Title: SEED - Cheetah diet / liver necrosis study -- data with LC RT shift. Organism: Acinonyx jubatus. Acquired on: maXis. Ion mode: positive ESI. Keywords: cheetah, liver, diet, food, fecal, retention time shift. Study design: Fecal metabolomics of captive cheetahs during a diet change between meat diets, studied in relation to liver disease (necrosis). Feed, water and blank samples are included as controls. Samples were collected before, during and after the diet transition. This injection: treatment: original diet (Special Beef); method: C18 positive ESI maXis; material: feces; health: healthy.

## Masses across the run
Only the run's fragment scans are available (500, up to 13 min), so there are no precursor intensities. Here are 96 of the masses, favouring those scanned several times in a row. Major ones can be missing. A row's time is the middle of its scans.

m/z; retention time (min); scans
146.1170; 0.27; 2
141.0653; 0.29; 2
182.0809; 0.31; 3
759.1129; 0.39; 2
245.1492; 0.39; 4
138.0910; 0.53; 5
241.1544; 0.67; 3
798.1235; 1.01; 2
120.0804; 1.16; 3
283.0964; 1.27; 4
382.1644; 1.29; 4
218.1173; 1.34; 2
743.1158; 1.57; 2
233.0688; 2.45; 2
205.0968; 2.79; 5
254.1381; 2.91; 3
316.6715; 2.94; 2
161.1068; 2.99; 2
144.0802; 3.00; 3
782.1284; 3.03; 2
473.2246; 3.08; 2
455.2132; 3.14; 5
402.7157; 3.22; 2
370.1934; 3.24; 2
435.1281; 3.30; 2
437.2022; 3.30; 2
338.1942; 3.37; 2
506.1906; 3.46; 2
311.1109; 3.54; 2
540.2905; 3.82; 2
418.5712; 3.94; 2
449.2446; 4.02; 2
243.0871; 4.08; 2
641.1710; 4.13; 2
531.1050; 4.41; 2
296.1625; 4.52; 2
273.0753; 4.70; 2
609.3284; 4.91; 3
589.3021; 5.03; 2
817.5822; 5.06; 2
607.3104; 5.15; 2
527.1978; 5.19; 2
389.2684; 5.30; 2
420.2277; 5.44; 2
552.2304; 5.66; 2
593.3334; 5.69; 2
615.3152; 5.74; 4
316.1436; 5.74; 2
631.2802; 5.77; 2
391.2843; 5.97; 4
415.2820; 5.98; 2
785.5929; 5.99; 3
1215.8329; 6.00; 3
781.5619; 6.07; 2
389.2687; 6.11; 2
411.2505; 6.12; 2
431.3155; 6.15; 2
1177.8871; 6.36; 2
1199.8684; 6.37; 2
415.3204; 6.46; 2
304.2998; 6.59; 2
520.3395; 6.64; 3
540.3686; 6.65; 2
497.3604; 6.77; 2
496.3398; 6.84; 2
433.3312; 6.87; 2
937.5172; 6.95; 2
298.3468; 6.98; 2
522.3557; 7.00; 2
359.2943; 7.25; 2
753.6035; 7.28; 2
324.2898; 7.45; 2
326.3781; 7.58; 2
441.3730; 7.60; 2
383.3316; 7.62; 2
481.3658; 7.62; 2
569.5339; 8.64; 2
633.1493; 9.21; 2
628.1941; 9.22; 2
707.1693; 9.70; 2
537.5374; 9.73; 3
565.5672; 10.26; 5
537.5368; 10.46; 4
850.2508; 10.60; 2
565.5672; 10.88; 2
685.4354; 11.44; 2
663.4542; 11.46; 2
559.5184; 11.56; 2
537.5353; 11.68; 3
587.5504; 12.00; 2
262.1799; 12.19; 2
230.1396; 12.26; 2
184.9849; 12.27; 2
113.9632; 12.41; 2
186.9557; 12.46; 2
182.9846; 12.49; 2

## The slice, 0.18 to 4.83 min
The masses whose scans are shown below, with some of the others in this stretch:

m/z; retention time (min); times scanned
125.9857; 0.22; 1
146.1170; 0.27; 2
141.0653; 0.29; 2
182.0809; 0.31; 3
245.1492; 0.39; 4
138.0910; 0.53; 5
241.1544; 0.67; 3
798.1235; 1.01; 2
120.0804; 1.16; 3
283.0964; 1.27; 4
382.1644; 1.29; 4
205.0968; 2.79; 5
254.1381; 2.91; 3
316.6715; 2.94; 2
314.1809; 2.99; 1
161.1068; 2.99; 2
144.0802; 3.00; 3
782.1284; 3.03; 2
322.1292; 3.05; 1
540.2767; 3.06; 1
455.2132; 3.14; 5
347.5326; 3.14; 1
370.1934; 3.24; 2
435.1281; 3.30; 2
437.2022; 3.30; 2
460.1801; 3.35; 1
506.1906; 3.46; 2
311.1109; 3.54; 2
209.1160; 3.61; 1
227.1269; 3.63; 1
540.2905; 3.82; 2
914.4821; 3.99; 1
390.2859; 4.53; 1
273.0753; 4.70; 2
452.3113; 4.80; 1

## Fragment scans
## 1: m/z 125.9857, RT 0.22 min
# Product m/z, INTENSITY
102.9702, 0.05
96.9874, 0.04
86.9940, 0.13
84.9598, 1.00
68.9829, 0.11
Likely calcium adduct ion: CaC3H4NO2+.

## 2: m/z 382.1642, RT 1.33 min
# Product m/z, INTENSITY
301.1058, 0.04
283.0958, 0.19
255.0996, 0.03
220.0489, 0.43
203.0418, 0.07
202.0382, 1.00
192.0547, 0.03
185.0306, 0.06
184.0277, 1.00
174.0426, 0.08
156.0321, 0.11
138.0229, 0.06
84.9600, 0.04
Candidate ion formulas, none certain: C15H29NO8P+ 0.10.

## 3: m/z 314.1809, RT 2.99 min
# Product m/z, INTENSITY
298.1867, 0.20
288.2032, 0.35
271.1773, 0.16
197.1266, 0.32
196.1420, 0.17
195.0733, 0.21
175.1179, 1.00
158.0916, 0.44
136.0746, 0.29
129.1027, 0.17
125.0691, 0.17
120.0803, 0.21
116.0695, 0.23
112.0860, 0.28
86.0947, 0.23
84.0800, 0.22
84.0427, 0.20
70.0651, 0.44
By mass alone: 158.0916 C6H12N3O2+, 129.1027 C6H13N2O+, 116.0695 C5H10NO2+, 112.0860 C5H10N3+, 84.0800 C5H10N+, 70.0651 C4H8N+. Commonly read as 84.0800 (lysine or pipecolate immonium), 70.0651 (proline immonium), though other structures fit.

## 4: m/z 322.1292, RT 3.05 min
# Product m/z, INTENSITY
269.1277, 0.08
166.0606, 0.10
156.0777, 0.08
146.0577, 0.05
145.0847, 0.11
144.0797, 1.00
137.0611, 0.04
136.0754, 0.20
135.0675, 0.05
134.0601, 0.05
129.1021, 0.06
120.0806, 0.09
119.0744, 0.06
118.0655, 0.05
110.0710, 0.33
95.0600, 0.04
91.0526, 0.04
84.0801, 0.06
Candidate ion formulas, none certain: C17H16N5O2+ 0.27. By mass alone: 144.0797 C10H10N+, 129.1021 C6H13N2O+, 120.0806 C8H10N+, 84.0801 C5H10N+.

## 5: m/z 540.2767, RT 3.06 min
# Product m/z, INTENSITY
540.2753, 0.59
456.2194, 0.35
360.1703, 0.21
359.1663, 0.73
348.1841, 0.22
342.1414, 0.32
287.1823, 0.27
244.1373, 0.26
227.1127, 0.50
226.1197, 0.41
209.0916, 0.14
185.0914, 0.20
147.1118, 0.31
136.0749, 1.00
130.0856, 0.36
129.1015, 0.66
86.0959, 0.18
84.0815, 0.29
By mass alone: 147.1118 C6H15N2O2+, 86.0959 C5H12N+, 84.0815 C5H10N+. Commonly read as 86.0959 (leucine or isoleucine immonium), 84.0815 (lysine or pipecolate immonium), though other structures fit.

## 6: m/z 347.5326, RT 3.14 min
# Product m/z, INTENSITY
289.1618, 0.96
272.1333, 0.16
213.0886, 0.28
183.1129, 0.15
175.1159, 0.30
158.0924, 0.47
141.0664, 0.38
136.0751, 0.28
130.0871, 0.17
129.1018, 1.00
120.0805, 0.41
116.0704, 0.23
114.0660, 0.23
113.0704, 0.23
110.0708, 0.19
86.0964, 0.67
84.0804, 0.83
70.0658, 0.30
By mass alone: 120.0805 C8H10N+, 116.0704 C5H10NO2+, 113.0704 C5H9N2O+, 110.0708 C5H8N3+, 86.0964 C5H12N+, 84.0804 C5H10N+, 70.0658 C4H8N+. Commonly read as 120.0805 (phenylalanine immonium), 110.0708 (histidine immonium), 86.0964 (leucine or isoleucine immonium), though other structures fit.

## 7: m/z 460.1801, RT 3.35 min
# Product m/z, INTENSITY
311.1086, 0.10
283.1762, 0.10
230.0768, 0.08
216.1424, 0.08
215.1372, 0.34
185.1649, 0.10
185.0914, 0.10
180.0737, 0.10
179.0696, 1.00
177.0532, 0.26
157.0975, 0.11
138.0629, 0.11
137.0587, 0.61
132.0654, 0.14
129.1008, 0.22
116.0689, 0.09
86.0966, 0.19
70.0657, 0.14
By mass alone: 132.0654 C5H10NO3+, 86.0966 C5H12N+, 70.0657 C4H8N+. Commonly read as 86.0966 (leucine or isoleucine immonium), though other structures fit.

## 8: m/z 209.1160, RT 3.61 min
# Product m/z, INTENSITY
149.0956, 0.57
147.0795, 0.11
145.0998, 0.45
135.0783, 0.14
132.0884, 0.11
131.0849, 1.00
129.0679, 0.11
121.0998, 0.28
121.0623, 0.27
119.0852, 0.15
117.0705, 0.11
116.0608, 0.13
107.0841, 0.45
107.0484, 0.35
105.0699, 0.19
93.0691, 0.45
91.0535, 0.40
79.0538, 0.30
Tentatively 12-hydroxyjasmonic acid, O=C(O)CC1CCC(=O)C1CC=CCCO or a related isomer (C12H18O4, [M+H-H2O]+).
Peak assignments: 149.0956 = C10H13O+ (loss of C2H4O2); 147.0795 = C10H11O+ (loss of C2H6O2); 131.0849 = C10H11+ (loss of C2H6O3); 119.0852 = C9H11+ (loss of C3H6O3); 117.0705 = C9H9+ (loss of C3H8O3); 116.0608 = C9H8+•; 107.0484 = C7H7O+; 105.0699 = C8H9+; 93.0691 = C7H9+; 91.0535 = C7H7+; 79.0538 = C6H7+
Structure candidates for C12H18O4 [M+H-H2O]+, most likely first: 11% 12-hydroxyjasmonic acid, O=C(O)CC1CCC(=O)C1CC=CCCO; 6% 4'-hydroxyjasmonic acid, CC(O)C=CCC1C(=O)CCC1CC(=O)O; 83% not listed

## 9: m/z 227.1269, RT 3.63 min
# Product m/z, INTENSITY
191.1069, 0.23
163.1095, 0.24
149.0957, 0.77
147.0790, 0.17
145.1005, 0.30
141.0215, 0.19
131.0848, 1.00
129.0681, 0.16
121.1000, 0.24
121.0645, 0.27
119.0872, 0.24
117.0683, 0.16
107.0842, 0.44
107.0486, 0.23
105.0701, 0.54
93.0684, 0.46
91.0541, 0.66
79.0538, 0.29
Comes out with scan 8, and together they fit one molecule, C12H18O4, as [M+H-H2O]+ there and [M+H]+ here. [M+H]+, C12H18O4, C1CC(CC(=O)O)C(CC=CCCO)C1=O, 12-hydroxyjasmonic acid [level 2]. (Fatty Acyls).
Peak assignments: 191.1069 = C12H15O2+ (loss of 2 H2O); 149.0957 = C10H13O+ (loss of C2H6O3); 145.1005 = C11H13+; 131.0848 = C10H11+; 121.1000 = C9H13+; 121.0645 = C8H9O+; 107.0842 = C8H11+; 107.0486 = C7H7O+; 105.0701 = C8H9+; 91.0541 = C7H7+; 79.0538 = C6H7+

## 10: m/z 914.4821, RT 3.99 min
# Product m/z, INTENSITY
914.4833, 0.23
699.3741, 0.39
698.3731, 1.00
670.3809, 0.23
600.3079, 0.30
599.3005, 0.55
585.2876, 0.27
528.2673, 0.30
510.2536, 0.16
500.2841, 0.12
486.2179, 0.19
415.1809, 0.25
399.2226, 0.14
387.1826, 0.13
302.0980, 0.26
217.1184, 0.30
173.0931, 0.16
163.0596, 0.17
Best ion formula, uncertain: C40H68N9O15+.
Peak assignments: 914.4833 = precursor; 163.0596 = C6H11O5+

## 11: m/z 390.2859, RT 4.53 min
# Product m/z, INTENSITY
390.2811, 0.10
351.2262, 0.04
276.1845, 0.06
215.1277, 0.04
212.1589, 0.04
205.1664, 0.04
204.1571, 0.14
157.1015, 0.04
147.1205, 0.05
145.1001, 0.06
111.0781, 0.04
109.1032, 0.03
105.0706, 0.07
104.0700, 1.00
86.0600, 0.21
Candidate ion formulas, none certain: C20H40NO6+ 0.31. By mass alone: 145.1001 C11H13+, 104.0700 C4H10NO2+, 86.0600 C4H8NO+.

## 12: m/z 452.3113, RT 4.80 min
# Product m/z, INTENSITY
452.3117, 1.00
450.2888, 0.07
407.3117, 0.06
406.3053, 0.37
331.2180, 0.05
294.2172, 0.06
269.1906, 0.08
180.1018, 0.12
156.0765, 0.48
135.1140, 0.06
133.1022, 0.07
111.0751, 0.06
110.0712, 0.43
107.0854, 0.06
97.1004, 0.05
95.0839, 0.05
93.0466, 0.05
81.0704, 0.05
Likely formula C24H41N3O5 ([M+H]+, ion C24H42N3O5+). Class: Carboxylic acids and derivatives.
Peak assignments: 452.3117 = precursor; 407.3117 = C23H41N3O3+•; 406.3053 = C23H40N3O3+ (loss of CH2O2); 294.2172 = C16H28N3O2+; 180.1018 = C10H14NO2+; 156.0765 = C6H10N3O2+; 110.0712 = C5H8N3+; 107.0854 = C8H11+; 97.1004 = C7H13+; 81.0704 = C6H9+
Structure candidates for C24H41N3O5 [M+H]+, most likely first: 12% O=C(O)CCCCCCCCCCCCCCCCC(=O)NC(Cc1cnc[nH]1)C(=O)O (in silico); 4% O=C(CCCCCCCC1OC1CCCCCCCCO)NC(Cc1cnc[nH]1)C(=O)O (in silico); 84% not listed

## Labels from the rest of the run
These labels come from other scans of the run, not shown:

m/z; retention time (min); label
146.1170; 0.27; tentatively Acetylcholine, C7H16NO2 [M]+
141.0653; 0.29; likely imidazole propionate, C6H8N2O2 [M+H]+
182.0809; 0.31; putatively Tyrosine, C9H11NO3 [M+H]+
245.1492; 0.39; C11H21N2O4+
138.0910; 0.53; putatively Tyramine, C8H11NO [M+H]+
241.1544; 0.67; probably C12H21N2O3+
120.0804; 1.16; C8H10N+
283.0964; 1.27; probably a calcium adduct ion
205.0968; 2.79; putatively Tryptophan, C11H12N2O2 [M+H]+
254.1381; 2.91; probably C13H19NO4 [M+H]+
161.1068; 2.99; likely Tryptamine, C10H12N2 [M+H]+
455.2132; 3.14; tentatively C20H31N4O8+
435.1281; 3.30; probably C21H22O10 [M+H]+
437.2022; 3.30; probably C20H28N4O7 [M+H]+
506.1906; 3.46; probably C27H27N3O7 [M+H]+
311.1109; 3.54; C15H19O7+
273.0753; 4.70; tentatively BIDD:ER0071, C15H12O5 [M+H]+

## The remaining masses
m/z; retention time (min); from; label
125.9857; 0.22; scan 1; probably a calcium adduct ion
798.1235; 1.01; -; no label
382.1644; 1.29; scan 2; no label
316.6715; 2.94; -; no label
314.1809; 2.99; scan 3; no label
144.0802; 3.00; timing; probably [M+H-NH3]+ of the molecule that gives 161.1068 (likely Tryptamine)
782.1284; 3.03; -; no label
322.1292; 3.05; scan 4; no label
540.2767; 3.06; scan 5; no label
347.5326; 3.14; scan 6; no label
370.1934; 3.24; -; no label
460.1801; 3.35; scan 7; no label
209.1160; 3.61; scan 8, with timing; probably [M+H-H2O]+ of the molecule that gives 227.1269 (putatively 12-hydroxyjasmonic acid)
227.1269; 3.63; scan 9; putatively 12-hydroxyjasmonic acid, C12H18O4 [M+H]+
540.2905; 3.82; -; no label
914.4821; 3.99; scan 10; tentatively C40H68N9O15+
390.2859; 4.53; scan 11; no label
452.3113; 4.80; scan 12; probably C24H41N3O5 [M+H]+

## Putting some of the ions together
- At 2.99 min, 2 masses probably come from one molecule, likely Tryptamine (C10H12N2): 161.1068 [M+H]+ and 144.0802 [M+H-NH3]+.
- At 3.63 min, 2 masses probably come from one molecule, putatively 12-hydroxyjasmonic acid (C12H18O4): 227.1269 [M+H]+ and 209.1160 [M+H-H2O]+.